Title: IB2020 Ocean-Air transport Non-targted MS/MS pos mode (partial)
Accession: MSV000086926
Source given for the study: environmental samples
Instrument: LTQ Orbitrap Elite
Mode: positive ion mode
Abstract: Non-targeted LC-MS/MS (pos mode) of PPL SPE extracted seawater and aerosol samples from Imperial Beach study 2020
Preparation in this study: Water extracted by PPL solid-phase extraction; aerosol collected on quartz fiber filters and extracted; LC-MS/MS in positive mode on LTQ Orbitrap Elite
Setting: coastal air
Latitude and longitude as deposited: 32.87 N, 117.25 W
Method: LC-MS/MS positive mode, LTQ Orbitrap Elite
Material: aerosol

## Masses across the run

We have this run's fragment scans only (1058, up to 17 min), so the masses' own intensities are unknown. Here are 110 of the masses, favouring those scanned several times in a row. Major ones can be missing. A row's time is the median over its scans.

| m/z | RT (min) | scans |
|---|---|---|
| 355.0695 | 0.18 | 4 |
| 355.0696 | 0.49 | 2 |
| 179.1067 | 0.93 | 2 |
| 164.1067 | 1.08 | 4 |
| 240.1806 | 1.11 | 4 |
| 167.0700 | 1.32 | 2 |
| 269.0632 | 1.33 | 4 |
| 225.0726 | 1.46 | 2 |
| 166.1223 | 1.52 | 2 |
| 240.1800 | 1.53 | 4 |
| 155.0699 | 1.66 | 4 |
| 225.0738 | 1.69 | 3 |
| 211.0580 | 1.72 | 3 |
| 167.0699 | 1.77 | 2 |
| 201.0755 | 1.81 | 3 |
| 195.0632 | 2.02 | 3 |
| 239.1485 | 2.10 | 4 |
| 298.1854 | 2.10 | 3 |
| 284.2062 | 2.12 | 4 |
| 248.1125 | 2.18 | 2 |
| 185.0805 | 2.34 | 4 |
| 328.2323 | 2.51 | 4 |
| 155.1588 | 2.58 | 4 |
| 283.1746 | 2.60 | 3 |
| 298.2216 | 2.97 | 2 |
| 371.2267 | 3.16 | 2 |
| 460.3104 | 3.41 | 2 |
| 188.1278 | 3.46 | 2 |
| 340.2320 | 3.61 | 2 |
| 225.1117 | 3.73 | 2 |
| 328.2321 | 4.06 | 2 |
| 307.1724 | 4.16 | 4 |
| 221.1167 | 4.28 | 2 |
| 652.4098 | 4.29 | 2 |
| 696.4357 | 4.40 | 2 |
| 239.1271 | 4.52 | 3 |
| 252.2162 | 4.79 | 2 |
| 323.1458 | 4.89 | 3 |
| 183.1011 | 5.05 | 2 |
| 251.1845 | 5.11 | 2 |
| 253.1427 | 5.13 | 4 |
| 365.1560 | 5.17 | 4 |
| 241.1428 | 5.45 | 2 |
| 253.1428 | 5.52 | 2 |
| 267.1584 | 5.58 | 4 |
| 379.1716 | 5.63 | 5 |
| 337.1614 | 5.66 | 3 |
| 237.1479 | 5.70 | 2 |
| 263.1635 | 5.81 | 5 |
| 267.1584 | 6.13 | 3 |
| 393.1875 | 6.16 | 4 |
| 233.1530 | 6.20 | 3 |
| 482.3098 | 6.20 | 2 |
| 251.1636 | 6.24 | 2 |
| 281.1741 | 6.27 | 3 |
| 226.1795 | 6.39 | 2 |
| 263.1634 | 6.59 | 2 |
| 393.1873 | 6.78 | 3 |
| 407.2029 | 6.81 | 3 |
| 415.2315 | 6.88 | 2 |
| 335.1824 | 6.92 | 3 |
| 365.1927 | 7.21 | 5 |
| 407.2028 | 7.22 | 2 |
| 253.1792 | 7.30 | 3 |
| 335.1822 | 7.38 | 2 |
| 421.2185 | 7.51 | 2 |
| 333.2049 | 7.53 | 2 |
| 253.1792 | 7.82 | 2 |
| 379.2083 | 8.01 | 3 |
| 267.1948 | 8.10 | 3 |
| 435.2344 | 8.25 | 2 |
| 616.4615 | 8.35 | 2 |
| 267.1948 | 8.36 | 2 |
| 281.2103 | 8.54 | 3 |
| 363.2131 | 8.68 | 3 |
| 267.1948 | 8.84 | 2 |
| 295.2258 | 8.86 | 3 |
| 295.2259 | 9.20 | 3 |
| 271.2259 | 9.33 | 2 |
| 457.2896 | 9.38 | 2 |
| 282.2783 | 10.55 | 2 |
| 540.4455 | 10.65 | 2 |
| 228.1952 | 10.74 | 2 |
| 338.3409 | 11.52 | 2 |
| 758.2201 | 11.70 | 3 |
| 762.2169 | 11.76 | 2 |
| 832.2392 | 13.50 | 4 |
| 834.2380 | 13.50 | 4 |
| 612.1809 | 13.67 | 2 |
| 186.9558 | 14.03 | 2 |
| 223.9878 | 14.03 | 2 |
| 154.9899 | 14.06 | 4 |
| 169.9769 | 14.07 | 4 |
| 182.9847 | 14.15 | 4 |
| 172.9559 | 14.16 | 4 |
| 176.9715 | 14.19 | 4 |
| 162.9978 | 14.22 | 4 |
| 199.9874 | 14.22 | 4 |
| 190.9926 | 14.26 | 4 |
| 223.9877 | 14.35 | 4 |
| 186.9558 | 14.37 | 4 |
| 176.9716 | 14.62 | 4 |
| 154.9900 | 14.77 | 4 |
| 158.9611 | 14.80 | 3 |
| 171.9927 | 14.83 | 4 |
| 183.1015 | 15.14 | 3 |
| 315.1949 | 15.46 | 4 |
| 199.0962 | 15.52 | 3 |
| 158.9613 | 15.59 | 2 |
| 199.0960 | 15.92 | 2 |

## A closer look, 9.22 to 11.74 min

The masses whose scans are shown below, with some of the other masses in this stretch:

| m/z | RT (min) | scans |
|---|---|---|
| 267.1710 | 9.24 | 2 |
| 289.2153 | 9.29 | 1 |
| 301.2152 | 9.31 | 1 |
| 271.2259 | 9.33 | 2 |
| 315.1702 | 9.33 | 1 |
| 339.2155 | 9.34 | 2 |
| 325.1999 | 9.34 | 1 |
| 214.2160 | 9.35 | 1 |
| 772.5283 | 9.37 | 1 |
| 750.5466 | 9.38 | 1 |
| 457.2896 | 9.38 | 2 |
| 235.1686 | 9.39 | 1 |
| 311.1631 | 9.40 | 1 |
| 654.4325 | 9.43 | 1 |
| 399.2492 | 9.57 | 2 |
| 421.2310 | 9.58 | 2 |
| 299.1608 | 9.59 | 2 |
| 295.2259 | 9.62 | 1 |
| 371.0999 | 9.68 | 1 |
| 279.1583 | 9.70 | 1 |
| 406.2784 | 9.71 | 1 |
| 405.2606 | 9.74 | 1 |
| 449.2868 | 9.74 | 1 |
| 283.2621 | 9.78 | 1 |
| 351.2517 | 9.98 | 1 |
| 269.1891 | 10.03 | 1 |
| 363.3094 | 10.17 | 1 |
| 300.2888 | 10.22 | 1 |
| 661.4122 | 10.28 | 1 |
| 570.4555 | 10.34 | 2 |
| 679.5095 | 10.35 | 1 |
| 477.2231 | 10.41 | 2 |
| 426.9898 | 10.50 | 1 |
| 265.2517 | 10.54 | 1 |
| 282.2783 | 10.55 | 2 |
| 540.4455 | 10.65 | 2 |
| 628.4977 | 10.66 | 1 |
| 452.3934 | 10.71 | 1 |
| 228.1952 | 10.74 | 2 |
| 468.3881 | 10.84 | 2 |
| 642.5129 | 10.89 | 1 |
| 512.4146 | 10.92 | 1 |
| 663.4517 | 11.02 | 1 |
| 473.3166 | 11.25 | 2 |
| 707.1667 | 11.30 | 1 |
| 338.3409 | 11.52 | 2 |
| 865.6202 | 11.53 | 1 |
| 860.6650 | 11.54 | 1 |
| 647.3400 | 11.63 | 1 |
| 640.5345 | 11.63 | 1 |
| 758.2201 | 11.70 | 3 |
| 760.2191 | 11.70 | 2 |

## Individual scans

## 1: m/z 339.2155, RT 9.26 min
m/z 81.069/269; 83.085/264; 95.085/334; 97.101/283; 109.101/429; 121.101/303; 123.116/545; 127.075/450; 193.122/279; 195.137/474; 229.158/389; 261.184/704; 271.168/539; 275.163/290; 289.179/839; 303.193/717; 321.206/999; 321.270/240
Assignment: Assigned product ions: 289.179 C18H25O3+, 271.168 C18H23O2+, 261.184 C17H25O2+, 195.137 C12H19O2+, 127.075 C7H11O2+, 123.116 C9H15+. C19H31O5+; most likely C19H30O5 as [M+H]+. No structure assigned. Estimated probability 0.88.
Chance of each structure for C19H30O5 [M+H]+: COC(=O)CC1(C)CCC2(OC(=O)CC3C(C)(C)CCCC32C)O1 (0.25) | not listed (0.75)

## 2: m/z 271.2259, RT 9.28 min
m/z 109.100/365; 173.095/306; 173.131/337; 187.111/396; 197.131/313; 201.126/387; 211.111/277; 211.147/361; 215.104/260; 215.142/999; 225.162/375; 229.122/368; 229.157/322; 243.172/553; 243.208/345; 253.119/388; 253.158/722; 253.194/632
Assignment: Ion formula probably C16H31O3+. This scan alone may not settle the call.

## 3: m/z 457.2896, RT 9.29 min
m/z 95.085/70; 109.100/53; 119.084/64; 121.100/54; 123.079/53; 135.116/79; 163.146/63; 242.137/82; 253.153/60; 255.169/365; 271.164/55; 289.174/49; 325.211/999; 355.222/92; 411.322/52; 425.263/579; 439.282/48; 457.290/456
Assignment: Assigned ions: 425.263 C22H37N2O6+, 325.211 C17H29N2O4+, 255.169 C13H23N2O3+. Ion formula probably C23H41N2O7+. Estimated probability 0.51.

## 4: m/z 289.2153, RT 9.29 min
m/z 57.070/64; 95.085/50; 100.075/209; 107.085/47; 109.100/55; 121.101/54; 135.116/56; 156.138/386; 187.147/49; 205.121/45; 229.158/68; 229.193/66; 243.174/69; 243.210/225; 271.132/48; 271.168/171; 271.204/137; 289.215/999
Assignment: Composition C19H29O2+; not identified further. Estimated probability 1.00.

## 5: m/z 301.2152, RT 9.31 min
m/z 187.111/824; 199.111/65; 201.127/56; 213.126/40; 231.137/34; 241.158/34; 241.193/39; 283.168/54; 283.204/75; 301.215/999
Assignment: Fragments: 201.127 C14H17O+, 199.111 C14H15O+, 187.111 C13H15O+. Composition C20H29O2+; not identified further. Estimated probability 1.00.

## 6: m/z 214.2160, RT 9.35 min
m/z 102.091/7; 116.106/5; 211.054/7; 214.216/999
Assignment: C13H28NO+; most likely C13H27NO as [M+H]+. No structure assigned. Estimated probability 0.99. Likely class: Fatty Acyls.
Chance of each structure for C13H27NO [M+H]+: Tridecanamide, CCCCCCCCCCCCC(N)=O (0.13) | N-methyldodecanamide, CCCCCCCCCCCC(=O)NC (0.06) | not listed (0.81)

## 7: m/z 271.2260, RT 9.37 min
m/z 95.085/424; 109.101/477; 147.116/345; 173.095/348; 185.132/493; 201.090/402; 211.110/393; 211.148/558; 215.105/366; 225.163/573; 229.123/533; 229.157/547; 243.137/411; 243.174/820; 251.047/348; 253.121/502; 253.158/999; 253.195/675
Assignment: Ion formula probably C16H31O3+. This scan alone may not settle the call.

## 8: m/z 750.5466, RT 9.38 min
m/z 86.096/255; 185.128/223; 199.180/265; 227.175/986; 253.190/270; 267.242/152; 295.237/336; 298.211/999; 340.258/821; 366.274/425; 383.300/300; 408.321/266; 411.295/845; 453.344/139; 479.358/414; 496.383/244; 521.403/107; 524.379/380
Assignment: C39H72N7O7+; most likely C39H71N7O7 as [M+H]+. No structure assigned. Estimated probability 0.97. Likely class: Carboxylic acids and derivatives.
Chance of each structure for C39H71N7O7 [M+H]+: CC(C)CC1NC(=O)C(C)NC(=O)C(CC(C)C)NC(=O)C(CC(C)C)NC(=O)C(CC(C)C)NC(=O)C(CC(C)C)NC(=O)C(CC(C)C)NC1=O (in silico) (0.13) | not listed (0.87)

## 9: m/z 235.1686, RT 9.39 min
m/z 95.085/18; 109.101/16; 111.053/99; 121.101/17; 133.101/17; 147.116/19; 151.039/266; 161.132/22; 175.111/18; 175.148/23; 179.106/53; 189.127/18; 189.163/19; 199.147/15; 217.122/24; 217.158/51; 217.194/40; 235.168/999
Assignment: Assigned product ions: 217.158 C15H21O+, 179.106 C11H15O2+, 175.148 C13H19+. C15H23O2+; most likely C15H22O2 as [M+H]+. No structure assigned.

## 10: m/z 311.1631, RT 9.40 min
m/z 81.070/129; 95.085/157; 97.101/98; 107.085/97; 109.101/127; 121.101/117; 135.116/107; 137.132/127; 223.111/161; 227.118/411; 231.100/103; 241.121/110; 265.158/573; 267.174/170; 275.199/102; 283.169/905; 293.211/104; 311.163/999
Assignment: Assigned product ions: 283.169 C19H23O2+, 267.174 C19H23O+, 265.158 C19H21O+, 223.111 C16H15O+, 95.085 C7H11+, 81.070 C6H9+. Composition C20H23O3+; not identified further. Estimated probability 1.00.

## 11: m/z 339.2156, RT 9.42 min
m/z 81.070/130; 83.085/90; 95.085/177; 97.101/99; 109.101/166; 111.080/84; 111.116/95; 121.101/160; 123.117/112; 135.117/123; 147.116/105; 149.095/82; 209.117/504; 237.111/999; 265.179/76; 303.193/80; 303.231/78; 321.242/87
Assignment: Fragments: 237.111 C13H17O4+, 209.117 C12H17O3+, 109.101 C8H13+, 95.085 C7H11+. C19H31O5+; most likely C19H30O5 as [M+H]+. No structure assigned. Estimated probability 0.87.

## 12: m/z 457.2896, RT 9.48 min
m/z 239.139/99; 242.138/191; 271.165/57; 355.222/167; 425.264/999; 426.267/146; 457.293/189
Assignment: Ion formula probably C23H41N2O7+. Estimated probability 0.64.

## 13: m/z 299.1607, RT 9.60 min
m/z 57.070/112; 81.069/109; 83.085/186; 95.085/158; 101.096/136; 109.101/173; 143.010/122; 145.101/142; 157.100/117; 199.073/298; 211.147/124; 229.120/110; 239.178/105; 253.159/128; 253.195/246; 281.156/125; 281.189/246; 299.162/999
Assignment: Composition C12H28O6P+; not identified further. This scan alone may not settle the call.

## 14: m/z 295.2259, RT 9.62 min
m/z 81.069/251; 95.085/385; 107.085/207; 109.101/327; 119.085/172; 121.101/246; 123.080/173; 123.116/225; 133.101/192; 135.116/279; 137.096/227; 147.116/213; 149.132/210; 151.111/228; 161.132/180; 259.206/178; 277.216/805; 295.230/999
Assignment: Peaks explained: 277.216 C18H29O2+, 95.085 C7H11+. Level 3: C18H30O3 | [M+H]+ | FA 18:3;O or isomer. The places of the oxygens and of any double bond are not determined. Class: fatty acid.

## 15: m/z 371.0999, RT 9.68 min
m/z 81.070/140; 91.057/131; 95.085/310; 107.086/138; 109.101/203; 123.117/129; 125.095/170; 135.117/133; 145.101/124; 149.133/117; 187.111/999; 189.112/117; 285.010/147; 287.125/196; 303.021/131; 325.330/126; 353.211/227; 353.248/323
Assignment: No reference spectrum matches. No confident formula. By mass alone: 145.101 C11H13+, 125.095 C8H13O+, 109.101 C8H13+, 107.086 C8H11+, 95.085 C7H11+.

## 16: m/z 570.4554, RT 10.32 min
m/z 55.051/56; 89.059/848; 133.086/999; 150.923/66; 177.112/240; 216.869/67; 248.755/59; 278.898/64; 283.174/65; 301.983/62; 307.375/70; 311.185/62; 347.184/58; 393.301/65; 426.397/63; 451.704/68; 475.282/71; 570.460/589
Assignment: Tentatively CCCCCCCCCCCCCOCCOCCOCCOCCOCCOCCOCCOCCO or a related isomer (C29H60O9, [M+NH4]+). Estimated probability 0.52. Likely class: Organooxygen compounds. This scan alone may not settle the call.
Chance of each structure for C29H60O9 [M+NH4]+: CCCCCCCCCCCCCOCCOCCOCCOCCOCCOCCOCCOCCO (0.37) | CC(C)CCCCCCCCCCOCCOCCOCCOCCOCCOCCOCCOCCO (0.09) | not listed (0.54)

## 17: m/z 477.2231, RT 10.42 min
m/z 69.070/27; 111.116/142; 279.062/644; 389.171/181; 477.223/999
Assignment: Tentatively CC(C)C(=O)OCC(C)(C)C(OC(=O)c1ccccc1C(=O)OCc1ccccc1)C(C)C or a related isomer (C27H34O6, [M+Na]+). Estimated probability 0.54. Likely class: Benzene and substituted derivatives.

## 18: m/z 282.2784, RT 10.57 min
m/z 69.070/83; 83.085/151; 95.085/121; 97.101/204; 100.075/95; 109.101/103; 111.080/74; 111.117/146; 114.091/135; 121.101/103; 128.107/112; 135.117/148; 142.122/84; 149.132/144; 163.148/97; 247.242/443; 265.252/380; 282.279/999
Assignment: Tentatively the lipid FA 18:1 amide (C18H35NO, [M+H]+). Estimated probability 0.51.

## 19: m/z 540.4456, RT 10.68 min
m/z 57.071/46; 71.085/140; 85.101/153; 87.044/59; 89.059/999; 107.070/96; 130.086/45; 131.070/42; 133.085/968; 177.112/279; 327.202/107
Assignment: Tentatively CCCCCCCCCCCCCCOCCOCCOCCOCCOCCOCCOCCO or a related isomer (C28H58O8, [M+NH4]+). Estimated probability 0.59. Likely class: Organooxygen compounds.

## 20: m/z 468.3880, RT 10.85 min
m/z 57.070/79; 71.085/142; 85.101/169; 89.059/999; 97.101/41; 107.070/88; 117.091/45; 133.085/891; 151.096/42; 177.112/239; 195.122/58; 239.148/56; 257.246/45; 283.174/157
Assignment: C24H54NO7+; most likely C24H50O7 as [M+NH4]+. No structure assigned. Estimated probability 0.82. Likely class: Organooxygen compounds.
Chance of each structure for C24H50O7 [M+NH4]+: Hexaethylene glycol monododecyl ether, CCCCCCCCCCCCOCCOCCOCCOCCOCCOCCO (0.38) | CCCCCCCCCCC(C)OCCOCCOCCOCCOCCOCCO (in silico) (0.05) | not listed (0.57)

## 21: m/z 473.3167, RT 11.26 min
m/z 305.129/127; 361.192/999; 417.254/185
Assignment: Ion formula probably C29H46O3P+. Estimated probability 0.72. Likely class: Benzene and substituted derivatives.

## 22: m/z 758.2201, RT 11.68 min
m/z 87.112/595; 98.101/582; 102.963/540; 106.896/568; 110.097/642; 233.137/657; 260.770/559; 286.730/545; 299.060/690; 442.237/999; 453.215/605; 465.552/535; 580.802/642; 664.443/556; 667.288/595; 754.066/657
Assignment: Likely siloxane background ion. This scan alone may not settle the call. Estimated probability 0.93.

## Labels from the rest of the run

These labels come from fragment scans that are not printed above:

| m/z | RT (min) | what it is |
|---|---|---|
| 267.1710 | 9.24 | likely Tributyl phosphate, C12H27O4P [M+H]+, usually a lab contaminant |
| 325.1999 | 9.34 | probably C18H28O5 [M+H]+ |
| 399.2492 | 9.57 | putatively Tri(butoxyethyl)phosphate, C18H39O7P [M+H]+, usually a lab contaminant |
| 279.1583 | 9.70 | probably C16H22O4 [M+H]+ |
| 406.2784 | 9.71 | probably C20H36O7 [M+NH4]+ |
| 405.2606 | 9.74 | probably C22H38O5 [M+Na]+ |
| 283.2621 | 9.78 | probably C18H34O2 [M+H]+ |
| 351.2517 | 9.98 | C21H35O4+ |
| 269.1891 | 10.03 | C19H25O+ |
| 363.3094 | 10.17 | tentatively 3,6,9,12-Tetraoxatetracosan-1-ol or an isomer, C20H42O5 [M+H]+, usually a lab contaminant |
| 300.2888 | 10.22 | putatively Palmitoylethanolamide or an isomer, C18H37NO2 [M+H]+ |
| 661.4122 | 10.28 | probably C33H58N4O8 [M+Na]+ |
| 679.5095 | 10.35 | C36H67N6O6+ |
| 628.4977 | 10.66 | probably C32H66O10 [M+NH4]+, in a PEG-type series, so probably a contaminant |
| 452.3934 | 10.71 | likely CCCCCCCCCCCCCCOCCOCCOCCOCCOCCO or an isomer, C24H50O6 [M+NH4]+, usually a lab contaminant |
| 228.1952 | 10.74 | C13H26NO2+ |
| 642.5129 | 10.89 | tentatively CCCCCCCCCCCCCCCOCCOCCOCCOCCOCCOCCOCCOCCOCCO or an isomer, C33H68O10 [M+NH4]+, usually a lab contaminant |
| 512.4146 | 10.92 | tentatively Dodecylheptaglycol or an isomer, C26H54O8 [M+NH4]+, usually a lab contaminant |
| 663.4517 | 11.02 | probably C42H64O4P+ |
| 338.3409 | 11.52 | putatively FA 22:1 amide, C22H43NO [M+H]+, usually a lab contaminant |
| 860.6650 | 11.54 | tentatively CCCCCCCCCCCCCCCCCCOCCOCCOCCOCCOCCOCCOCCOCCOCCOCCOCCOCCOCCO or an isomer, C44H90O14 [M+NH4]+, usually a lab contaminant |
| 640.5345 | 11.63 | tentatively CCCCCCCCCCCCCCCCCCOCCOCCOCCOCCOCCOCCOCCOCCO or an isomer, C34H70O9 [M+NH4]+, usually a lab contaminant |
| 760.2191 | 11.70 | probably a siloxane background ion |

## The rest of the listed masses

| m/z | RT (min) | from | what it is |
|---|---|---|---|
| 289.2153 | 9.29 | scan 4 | C19H29O2+ |
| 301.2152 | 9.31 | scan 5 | C20H29O2+ |
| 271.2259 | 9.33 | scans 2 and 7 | tentatively C16H31O3+ |
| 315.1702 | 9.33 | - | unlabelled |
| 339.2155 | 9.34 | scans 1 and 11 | probably C19H30O5 [M+H]+ |
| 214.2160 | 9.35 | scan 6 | probably C13H27NO [M+H]+ |
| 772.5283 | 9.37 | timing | probably [M+Na]+ of the molecule that gives 750.5466 (C39H71N7O7) |
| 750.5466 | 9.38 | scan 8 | probably C39H71N7O7 [M+H]+ |
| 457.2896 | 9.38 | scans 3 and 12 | tentatively C23H41N2O7+ |
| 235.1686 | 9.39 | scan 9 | probably C15H22O2 [M+H]+ |
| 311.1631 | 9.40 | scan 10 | C20H23O3+ |
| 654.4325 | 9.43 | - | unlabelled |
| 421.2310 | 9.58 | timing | probably [M+Na]+ of the molecule that gives 399.2492 (putatively Tri(butoxyethyl)phosphate), usually a lab contaminant |
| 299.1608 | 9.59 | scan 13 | probably C12H28O6P+ |
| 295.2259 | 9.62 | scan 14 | tentatively FA 18:3;O or an isomer, C18H30O3 [M+H]+ |
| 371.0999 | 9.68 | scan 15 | unlabelled |
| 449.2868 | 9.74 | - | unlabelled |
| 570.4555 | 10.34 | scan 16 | tentatively CCCCCCCCCCCCCOCCOCCOCCOCCOCCOCCOCCOCCO or an isomer, C29H60O9 [M+NH4]+, usually a lab contaminant |
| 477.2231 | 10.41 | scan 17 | tentatively CC(C)C(=O)OCC(C)(C)C(OC(=O)c1ccccc1C(=O)OCc1ccccc1)C(C)C or an isomer, C27H34O6 [M+Na]+, usually a lab contaminant |
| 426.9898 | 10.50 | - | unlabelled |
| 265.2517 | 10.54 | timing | probably [M+H-NH3]+ of the molecule that gives 282.2783 (tentatively FA 18:1 amide), usually a lab contaminant |
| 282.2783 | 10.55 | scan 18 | tentatively FA 18:1 amide, C18H35NO [M+H]+, usually a lab contaminant |
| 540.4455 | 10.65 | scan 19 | tentatively CCCCCCCCCCCCCCOCCOCCOCCOCCOCCOCCOCCO or an isomer, C28H58O8 [M+NH4]+, usually a lab contaminant |
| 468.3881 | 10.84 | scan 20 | probably C24H50O7 [M+NH4]+ |
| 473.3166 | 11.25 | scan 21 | tentatively C29H46O3P+ |
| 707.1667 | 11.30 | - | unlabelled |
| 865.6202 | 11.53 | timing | probably [M+Na]+ of the molecule that gives 860.6650 (C44H90O14), usually a lab contaminant |
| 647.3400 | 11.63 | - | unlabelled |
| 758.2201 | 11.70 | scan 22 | probably a siloxane background ion |

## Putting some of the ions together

- At 9.38 min, 2 masses probably come from one molecule, C39H71N7O7: 750.5466 [M+H]+ and 772.5283 [M+Na]+.
- At 9.57 min, 2 masses probably come from one molecule, putatively Tri(butoxyethyl)phosphate (C18H39O7P), usually a lab contaminant: 399.2492 [M+H]+ and 421.2310 [M+Na]+.
- At 10.55 min, 2 masses probably come from one molecule, tentatively FA 18:1 amide (C18H35NO), usually a lab contaminant: 282.2783 [M+H]+ and 265.2517 [M+H-NH3]+.
- At 11.54 min, 2 masses probably come from one molecule, tentatively CCCCCCCCCCCCCCCCCCOCCOCCOCCOCCOCCOCCOCCOCCOCCOCCOCCOCCOCCO or an isomer (C44H90O14), usually a lab contaminant: 860.6650 [M+NH4]+ and 865.6202 [M+Na]+.